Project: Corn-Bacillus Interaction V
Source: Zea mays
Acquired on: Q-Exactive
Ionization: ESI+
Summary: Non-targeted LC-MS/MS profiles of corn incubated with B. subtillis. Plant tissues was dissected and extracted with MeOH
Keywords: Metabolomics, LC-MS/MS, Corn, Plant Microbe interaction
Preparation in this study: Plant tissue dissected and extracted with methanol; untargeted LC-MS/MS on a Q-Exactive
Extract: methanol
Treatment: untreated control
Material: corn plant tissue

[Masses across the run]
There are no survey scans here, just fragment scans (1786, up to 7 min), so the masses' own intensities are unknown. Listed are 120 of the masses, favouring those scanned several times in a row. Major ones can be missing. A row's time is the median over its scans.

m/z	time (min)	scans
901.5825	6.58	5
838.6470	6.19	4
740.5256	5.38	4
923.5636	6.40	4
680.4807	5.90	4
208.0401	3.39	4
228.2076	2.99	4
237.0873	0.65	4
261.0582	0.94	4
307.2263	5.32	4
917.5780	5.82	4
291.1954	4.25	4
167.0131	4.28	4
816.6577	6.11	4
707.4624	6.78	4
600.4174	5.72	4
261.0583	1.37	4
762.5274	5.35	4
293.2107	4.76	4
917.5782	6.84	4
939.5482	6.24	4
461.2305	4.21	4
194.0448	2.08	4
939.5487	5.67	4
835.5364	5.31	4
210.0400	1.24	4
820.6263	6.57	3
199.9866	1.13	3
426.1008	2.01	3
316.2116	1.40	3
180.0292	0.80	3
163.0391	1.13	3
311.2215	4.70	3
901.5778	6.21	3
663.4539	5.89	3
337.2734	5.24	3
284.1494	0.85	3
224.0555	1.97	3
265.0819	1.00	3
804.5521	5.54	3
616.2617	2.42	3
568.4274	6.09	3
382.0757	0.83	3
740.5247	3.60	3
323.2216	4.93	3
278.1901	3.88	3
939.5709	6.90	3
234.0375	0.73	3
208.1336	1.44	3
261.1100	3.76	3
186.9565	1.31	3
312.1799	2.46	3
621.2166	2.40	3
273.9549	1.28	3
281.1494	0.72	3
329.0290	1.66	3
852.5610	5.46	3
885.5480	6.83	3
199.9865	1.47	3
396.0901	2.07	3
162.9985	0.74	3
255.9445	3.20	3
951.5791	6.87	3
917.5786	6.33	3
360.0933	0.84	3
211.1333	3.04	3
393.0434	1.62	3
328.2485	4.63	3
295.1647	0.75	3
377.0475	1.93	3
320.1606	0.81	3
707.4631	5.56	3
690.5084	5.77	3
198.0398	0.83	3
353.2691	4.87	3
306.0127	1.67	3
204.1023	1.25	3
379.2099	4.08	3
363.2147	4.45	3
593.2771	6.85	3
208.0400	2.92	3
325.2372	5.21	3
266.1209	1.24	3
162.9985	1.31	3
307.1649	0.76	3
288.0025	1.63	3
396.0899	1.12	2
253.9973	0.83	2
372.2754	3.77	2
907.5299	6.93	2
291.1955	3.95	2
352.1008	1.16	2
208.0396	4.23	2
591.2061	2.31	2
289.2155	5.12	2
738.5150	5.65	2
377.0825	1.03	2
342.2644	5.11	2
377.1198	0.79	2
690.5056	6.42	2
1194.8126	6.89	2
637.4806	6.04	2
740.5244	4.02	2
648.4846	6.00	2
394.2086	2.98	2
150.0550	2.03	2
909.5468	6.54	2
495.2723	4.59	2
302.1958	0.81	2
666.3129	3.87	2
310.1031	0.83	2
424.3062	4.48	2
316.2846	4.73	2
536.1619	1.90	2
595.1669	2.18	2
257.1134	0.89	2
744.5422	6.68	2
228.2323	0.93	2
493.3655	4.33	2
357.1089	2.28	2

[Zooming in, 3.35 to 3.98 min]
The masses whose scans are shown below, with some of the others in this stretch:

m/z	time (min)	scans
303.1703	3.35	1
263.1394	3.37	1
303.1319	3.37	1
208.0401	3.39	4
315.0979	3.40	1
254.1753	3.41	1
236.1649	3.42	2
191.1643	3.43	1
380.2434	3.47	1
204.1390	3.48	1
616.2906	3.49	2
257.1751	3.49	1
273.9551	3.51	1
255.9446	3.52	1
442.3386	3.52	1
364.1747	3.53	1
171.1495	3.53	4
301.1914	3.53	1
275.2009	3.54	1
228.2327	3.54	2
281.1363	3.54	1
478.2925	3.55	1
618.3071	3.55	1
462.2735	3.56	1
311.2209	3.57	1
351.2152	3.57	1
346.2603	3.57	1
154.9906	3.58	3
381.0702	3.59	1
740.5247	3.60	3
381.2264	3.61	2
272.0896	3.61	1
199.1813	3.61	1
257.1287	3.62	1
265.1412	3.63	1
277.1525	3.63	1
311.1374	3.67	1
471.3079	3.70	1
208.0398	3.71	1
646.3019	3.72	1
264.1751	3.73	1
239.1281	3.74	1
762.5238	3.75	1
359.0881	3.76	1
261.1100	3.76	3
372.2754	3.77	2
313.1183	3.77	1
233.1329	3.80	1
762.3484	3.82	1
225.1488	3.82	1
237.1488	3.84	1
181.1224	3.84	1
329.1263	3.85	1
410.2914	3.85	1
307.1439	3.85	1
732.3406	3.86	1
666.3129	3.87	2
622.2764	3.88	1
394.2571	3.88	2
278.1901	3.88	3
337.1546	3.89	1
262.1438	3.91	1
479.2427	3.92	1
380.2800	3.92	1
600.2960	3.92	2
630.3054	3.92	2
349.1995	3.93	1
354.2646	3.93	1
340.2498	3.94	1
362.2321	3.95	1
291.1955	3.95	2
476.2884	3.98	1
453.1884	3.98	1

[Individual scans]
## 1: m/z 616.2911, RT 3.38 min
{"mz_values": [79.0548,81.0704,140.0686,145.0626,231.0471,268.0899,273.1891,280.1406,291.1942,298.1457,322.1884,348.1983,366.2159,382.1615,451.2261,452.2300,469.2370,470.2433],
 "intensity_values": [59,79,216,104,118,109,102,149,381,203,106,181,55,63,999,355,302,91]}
Best ion formula, uncertain: C28H46N3O10S+. Another ion of the same compound would help confirm this.
Annotated peaks: 469.2370 C23H37N2O6S+; 382.1615 C17H24N3O7+; 348.1983 C20H30NO2S+; 322.1884 C17H26N2O4+•; 280.1406 C11H22NO7+; 273.1891 C15H29O2S+; 268.0899 C15H14N3S+; 145.0626 C8H7N3+•; 81.0704 C6H9+; 79.0548 C6H7+

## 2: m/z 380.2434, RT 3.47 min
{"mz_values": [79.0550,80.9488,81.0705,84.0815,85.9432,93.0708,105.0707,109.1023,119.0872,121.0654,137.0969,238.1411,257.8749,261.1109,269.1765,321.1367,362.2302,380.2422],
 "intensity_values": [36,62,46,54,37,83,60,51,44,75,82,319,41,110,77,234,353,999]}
Ion formula C21H34NO5+; adduct and structure open.

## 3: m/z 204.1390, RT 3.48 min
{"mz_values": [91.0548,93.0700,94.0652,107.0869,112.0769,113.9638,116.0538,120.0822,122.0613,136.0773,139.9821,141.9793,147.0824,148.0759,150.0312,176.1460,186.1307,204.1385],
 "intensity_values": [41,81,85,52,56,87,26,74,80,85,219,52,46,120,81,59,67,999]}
Neutral losses: C4H8 to 148.0759, C5H8 to 136.0773. Small ions: 94.0652 C6H8N+, 93.0700 C7H9+, 91.0548 C7H7+.

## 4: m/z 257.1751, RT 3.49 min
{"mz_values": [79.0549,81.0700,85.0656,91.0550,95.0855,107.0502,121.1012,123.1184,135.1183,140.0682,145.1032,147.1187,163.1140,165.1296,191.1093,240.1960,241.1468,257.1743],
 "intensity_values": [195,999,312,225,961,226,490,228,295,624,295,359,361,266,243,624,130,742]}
Best ion formula, uncertain: C14H25O4+. Another ion of the same compound would help confirm this.

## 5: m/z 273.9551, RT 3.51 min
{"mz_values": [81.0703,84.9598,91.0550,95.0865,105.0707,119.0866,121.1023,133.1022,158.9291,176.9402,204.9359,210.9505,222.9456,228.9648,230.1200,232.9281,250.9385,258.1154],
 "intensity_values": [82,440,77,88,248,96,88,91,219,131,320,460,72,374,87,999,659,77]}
Likely inorganic or metal-containing ion.

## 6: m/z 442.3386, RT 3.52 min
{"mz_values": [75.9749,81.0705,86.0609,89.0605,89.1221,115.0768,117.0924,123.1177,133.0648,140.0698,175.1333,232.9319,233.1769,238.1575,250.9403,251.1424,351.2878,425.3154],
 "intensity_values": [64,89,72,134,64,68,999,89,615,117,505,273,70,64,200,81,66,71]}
Ion formula C21H48NO8+; adduct and structure open. Another ion of the same compound would help confirm this.

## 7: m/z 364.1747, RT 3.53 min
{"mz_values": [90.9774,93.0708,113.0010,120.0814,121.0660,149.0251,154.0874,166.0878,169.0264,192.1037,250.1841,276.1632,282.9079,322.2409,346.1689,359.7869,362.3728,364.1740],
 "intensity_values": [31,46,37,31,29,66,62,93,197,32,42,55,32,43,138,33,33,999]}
Small ions: 120.0814 C8H10N+, 93.0708 C7H9+.

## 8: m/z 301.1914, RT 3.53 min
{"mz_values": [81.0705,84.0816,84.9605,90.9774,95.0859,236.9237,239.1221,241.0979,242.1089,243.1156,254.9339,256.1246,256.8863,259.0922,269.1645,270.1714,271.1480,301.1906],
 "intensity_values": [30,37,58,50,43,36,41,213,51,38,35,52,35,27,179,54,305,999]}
Best ion formula, uncertain: C18H25N2O2+.

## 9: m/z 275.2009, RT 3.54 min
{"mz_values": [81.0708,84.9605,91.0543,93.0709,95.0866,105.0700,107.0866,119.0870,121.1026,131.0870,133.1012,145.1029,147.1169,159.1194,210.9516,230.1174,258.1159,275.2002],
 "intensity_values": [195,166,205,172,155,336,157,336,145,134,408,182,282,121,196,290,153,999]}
Ion formula C18H27O2+; adduct and structure open. A better scan would help confirm this.

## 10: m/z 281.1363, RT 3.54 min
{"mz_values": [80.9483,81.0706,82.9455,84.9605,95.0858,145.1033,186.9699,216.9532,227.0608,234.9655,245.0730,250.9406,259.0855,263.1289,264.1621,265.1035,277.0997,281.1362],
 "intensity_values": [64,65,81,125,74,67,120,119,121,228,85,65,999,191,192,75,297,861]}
Ion formula C13H22NaO5+; adduct and structure open. A better scan would help confirm this. Some main peaks are unassigned, so the spectrum may be mixed.

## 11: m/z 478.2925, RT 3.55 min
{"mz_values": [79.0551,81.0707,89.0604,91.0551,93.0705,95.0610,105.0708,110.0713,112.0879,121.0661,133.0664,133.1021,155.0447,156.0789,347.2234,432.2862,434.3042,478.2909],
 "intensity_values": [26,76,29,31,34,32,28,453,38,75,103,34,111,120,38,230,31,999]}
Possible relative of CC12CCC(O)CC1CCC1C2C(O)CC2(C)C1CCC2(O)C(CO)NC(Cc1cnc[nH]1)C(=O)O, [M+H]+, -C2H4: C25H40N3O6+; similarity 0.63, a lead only. Neutral losses: CH2O2 to 432.2862. Small ions: 155.0447 C6H7N2O3+, 133.1021 C10H13+, 105.0708 C8H9+, 95.0610 C5H7N2+, 93.0705 C7H9+, 91.0551 C7H7+, 89.0604 C4H9O2+, 81.0707 C6H9+, 79.0551 C6H7+.

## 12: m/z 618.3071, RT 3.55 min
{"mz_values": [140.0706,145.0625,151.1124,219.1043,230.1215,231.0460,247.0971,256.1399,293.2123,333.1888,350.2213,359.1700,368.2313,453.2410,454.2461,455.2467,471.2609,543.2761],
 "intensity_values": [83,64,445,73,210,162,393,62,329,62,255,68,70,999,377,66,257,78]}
Best ion formula, uncertain: C28H48N3O10S+.
Annotated peaks: 543.2761 C26H43N2O8S+ (loss of C2H5NO2); 359.1700 C17H27O8+; 293.2123 C18H29O3+; 256.1399 C9H22NO7+; 247.0971 C14H15O4+; 231.0460 C4H11N2O9+; 230.1215 C11H20NO2S+; 219.1043 C10H19O3S+; 151.1124 C10H15O+; 140.0706 C7H10NO2+
Candidates for C28H47N3O10S [M+H]+, with the chance of each: 0.13 CCCCCC(O)C(C=CC(=O)CCCCCCCC(=O)O)SCC(NC(=O)CCC(N)C(=O)O)C(=O)NCC(=O)O (in silico); 0.87 other

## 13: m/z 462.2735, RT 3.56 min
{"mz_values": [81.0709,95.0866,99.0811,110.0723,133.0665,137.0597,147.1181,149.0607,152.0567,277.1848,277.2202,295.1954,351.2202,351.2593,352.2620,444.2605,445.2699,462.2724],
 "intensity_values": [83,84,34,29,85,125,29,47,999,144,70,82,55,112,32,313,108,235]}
Small ions: 95.0866 C7H11+, 81.0709 C6H9+.

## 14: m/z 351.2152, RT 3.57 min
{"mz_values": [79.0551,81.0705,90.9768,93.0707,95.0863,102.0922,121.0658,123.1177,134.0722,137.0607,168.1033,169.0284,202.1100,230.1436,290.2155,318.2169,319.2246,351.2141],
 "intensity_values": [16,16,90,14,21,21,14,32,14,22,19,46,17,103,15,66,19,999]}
Best ion formula, uncertain: C20H31O5+. A better scan would help confirm this.

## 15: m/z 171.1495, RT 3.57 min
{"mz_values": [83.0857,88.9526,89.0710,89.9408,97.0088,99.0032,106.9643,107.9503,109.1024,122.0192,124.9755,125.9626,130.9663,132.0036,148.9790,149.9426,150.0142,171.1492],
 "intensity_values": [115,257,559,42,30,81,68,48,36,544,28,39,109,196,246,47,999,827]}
Best ion formula, uncertain: C9H19N2O+. This spectrum alone may not be enough to confirm it. Some main peaks are unassigned, so the spectrum may be mixed.

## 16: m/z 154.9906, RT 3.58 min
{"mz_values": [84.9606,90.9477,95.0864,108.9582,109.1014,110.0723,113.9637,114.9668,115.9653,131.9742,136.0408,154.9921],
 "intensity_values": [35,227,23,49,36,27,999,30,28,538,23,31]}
Likely inorganic or metal-containing ion.

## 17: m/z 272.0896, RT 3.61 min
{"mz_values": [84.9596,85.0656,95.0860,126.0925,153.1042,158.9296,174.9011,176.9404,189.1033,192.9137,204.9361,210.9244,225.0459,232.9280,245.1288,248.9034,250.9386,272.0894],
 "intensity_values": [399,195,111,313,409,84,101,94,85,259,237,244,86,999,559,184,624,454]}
Small ions: 95.0860 C7H11+, 85.0656 C5H9O+.

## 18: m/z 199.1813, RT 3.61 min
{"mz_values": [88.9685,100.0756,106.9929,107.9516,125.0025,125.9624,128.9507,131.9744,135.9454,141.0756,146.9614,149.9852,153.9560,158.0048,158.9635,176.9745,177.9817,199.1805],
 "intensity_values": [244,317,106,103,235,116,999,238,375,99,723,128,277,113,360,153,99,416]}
Best ion formula, uncertain: C11H23N2O+. This spectrum alone may not be enough to confirm it. Some main peaks are unassigned, so the spectrum may be mixed.

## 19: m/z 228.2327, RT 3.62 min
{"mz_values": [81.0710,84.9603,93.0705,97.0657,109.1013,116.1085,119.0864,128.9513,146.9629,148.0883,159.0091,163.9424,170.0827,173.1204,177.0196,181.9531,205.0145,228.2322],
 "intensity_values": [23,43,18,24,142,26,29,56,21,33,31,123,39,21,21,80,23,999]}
Best ion formula, uncertain: C14H30NO+. A better scan would help confirm this.

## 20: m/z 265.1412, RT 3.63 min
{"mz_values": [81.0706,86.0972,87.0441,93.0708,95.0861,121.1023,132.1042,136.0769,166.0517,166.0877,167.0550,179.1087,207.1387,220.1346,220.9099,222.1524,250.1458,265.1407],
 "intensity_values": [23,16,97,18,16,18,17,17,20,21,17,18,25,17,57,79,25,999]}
Small ions: 95.0861 C7H11+, 93.0708 C7H9+, 87.0441 C4H7O2+, 86.0972 C5H12N+, 81.0706 C6H9+.

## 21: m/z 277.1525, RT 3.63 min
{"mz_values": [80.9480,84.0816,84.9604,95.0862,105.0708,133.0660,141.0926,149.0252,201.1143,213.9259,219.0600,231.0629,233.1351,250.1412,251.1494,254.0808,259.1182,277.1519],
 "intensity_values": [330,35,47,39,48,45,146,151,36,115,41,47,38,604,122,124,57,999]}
Neutral losses: HCN to 250.1412. Small ions: 105.0708 C8H9+, 95.0862 C7H11+, 84.0816 C5H10N+.

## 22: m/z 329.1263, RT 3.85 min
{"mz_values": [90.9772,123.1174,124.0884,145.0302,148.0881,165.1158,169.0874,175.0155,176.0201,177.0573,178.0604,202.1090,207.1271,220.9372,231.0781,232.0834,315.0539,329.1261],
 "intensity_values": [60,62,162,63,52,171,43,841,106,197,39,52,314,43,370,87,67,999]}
Likely formula C19H18N2O2 ([M+Na]+, ion C19H18N2NaO2+). Class: Indoles and derivatives. Another ion of the same compound would help confirm this.
Annotated peaks: 329.1261 C19H18N2NaO2+ (precursor); 231.0781 C15H12NaO+ (loss of C4H6N2O); 177.0573 C13H7N+•

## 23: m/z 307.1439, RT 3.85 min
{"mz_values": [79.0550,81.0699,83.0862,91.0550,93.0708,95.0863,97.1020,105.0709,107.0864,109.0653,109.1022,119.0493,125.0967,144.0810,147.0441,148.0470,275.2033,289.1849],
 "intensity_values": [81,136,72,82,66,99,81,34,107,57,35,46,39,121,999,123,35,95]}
Appears at about the same time as scan 22, and the two masses fit one molecule, C19H18N2O2, as [M+Na]+ there and [M+H]+ here. That would make the ion C19H19N2O2+.
Annotated peaks: 147.0441 C9H7O2+; 144.0810 C10H10N+; 119.0493 C8H7O+; 109.0653 C7H9O+; 107.0864 C8H11+; 97.1020 C7H13+; 95.0863 C7H11+; 93.0708 C7H9+; 91.0550 C7H7+; 83.0862 C6H11+; 81.0699 C6H9+; 79.0550 C6H7+
Candidates for C19H18N2O2 [M+H]+, with the chance of each: 0.51 O=C(C=Cc1ccc(O)cc1)NCCc1c[nH]c2ccccc12; 0.06 O=C(C=Cc1ccc(O)cc1)NCCc1cc2ccccc2[nH]1; 0.43 other

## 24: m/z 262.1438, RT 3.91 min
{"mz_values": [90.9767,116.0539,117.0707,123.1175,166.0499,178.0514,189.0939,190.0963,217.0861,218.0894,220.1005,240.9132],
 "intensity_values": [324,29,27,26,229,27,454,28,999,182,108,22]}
Likely formula C15H19NO3 ([M+H]+, ion C15H20NO3+).
Annotated peaks: 217.0861 C13H13O3+ (loss of C2H7N); 166.0499 C8H8NO3+ (loss of C7H12)
Candidates for C15H19NO3 [M+H]+, with the chance of each: 0.19 CCc1c(C)c2ccc(O)c(CN(C)C)c2oc1=O; 0.13 Cc1c(C)c2cc(CN(C)C)c(O)c(C)c2oc1=O; 0.04 CCc1cc(=O)oc2cc(C)c(CN(C)C)c(O)c12; 0.03 CCc1cc(=O)oc2c(C)c(O)c(CN(C)C)cc12; 0.61 other

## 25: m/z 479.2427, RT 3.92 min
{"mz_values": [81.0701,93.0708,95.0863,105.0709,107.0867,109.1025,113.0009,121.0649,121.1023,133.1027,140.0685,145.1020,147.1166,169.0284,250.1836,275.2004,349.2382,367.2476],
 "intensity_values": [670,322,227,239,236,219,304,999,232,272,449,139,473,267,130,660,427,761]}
Small ions: 147.1166 C11H15+, 145.1020 C11H13+, 121.1023 C9H13+, 105.0709 C8H9+, 95.0863 C7H11+, 93.0708 C7H9+, 81.0701 C6H9+.

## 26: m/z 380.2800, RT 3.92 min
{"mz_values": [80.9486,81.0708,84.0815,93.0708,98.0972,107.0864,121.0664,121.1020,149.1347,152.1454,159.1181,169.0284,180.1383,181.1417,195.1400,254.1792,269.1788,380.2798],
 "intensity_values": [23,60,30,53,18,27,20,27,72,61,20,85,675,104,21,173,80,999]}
Ranked ion formulas (unconfirmed): C22H38NO4+ 0.61. Under C22H38NO4+: fragments: 180.1383 C11H18NO+, 107.0864 C8H11+, 93.0708 C7H9+, 84.0815 C5H10N+, 81.0708 C6H9+.

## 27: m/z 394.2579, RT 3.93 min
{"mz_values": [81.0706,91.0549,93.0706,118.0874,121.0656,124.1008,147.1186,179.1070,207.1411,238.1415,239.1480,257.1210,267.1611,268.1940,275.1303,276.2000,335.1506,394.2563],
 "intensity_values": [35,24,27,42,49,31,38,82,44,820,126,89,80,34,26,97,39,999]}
Best ion formula, uncertain: C22H36NO5+. A better scan would help confirm this.

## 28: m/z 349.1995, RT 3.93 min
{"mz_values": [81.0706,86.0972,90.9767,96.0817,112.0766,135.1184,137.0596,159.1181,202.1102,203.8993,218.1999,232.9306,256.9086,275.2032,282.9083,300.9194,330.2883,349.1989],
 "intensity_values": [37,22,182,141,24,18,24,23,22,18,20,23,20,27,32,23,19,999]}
Small ions: 112.0766 C6H10NO+, 96.0817 C6H10N+, 86.0972 C5H12N+, 81.0706 C6H9+.

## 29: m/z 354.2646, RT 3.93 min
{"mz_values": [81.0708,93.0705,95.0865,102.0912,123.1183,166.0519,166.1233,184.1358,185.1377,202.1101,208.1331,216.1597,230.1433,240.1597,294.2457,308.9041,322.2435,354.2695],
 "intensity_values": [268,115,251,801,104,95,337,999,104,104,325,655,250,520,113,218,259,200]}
Best ion formula, uncertain: C20H36NO4+. Another ion of the same compound would help confirm this.
Annotated peaks: 240.1597 C13H22NO3+; 216.1597 C11H22NO3+; 208.1331 C12H18NO2+; 166.1233 C10H16NO+; 102.0912 C5H12NO+; 95.0865 C7H11+; 93.0705 C7H9+; 81.0708 C6H9+

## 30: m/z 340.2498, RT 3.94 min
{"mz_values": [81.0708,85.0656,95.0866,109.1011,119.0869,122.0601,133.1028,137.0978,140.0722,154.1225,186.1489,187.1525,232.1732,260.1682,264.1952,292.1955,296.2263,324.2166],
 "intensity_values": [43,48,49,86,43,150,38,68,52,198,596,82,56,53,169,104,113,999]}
Best ion formula, uncertain: C19H34NO4+. A better scan would help confirm this.
Annotated peaks: 324.2166 C18H30NO4+ (loss of CH4); 264.1952 C16H26NO2+ (loss of C3H8O2); 186.1489 C10H20NO2+; 154.1225 C9H16NO+; 122.0601 C7H8NO+; 109.1011 C8H13+; 85.0656 C5H9O+; 81.0708 C6H9+

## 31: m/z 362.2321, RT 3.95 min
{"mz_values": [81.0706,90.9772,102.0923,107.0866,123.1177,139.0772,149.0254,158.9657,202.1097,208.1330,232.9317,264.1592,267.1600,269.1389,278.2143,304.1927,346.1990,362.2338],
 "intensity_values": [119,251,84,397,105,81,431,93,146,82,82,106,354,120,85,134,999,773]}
Best ion formula, uncertain: C21H32NO4+.
Annotated peaks: 362.2338 C21H32NO4+ (precursor); 304.1927 C18H26NO3+ (loss of C3H6O); 267.1600 C15H23O4+ (loss of C6H9N); 264.1592 C15H22NO3+ (loss of C6H10O); 208.1330 C12H18NO2+; 123.1177 C9H15+; 107.0866 C8H11+; 102.0923 C5H12NO+; 81.0706 C6H9+

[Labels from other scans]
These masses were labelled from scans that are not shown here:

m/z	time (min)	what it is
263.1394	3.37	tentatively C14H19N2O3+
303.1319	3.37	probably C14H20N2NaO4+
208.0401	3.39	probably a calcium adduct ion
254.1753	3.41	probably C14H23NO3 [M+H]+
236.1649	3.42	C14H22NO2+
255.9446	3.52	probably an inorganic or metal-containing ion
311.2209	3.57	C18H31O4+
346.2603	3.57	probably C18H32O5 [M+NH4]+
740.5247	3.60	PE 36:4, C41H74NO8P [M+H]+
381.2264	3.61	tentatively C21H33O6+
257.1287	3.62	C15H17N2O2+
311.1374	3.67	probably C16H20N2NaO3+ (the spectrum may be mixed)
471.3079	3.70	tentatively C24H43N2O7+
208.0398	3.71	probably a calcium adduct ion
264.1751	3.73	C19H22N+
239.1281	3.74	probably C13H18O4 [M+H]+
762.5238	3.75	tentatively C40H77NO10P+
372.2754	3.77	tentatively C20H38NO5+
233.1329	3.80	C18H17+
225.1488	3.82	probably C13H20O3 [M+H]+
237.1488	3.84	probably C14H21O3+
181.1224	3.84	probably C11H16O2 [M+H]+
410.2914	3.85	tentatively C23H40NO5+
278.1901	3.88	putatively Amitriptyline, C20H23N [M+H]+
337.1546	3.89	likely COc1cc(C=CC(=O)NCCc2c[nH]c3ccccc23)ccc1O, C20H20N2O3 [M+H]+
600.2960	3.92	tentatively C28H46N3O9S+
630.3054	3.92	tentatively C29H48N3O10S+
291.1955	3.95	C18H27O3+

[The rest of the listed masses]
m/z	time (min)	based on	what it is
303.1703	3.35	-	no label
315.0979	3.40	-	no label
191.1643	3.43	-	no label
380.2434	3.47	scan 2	probably C21H34NO5+
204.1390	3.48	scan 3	no label
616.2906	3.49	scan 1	tentatively C28H46N3O10S+
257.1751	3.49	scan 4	tentatively C14H25O4+
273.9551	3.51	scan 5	probably an inorganic or metal-containing ion
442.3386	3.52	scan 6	probably C21H48NO8+
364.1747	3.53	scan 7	no label
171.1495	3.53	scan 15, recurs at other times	tentatively C9H19N2O+ (the spectrum may be mixed) (perhaps background, or a peak's tail)
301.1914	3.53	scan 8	tentatively C18H25N2O2+
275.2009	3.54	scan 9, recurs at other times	probably C18H27O2+ (perhaps background, or a peak's tail)
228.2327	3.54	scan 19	tentatively C14H30NO+
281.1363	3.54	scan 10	probably C13H22NaO5+ (the spectrum may be mixed)
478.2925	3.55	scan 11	no label
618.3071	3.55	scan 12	tentatively C28H48N3O10S+
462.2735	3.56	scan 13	no label
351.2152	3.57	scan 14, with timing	tentatively C20H31O5+, though it may just be [M+Na]+ of the molecule that gives 346.2603 (C18H32O5)
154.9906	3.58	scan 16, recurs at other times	probably an inorganic or metal-containing ion (perhaps background, or a peak's tail)
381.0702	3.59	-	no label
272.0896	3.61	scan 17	no label
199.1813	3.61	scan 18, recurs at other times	tentatively C11H23N2O+ (the spectrum may be mixed) (perhaps background, or a peak's tail)
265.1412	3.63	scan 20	no label
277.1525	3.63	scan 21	no label
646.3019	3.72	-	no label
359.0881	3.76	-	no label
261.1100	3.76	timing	probably [M+Na]+ of the molecule that gives 239.1281 (C13H18O4)
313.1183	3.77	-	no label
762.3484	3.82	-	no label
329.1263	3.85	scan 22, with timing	probably [M+Na]+ of the molecule that gives 307.1439 (C19H18N2O2)
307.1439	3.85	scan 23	probably C19H18N2O2 [M+H]+
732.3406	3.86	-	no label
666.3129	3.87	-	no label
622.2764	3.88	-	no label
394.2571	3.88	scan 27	tentatively C22H36NO5+
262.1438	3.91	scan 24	probably C15H19NO3 [M+H]+
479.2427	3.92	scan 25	no label
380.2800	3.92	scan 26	no label
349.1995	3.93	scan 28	no label
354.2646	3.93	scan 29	tentatively C20H36NO4+
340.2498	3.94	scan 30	tentatively C19H34NO4+
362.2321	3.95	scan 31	tentatively C21H32NO4+
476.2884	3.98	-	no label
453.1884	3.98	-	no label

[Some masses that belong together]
- At 3.74 min, 2 masses probably come from one molecule, C13H18O4: 239.1281 [M+H]+ and 261.1100 [M+Na]+.
- At 3.85 min, 2 masses probably come from one molecule, C19H18N2O2: 307.1439 [M+H]+ and 329.1263 [M+Na]+.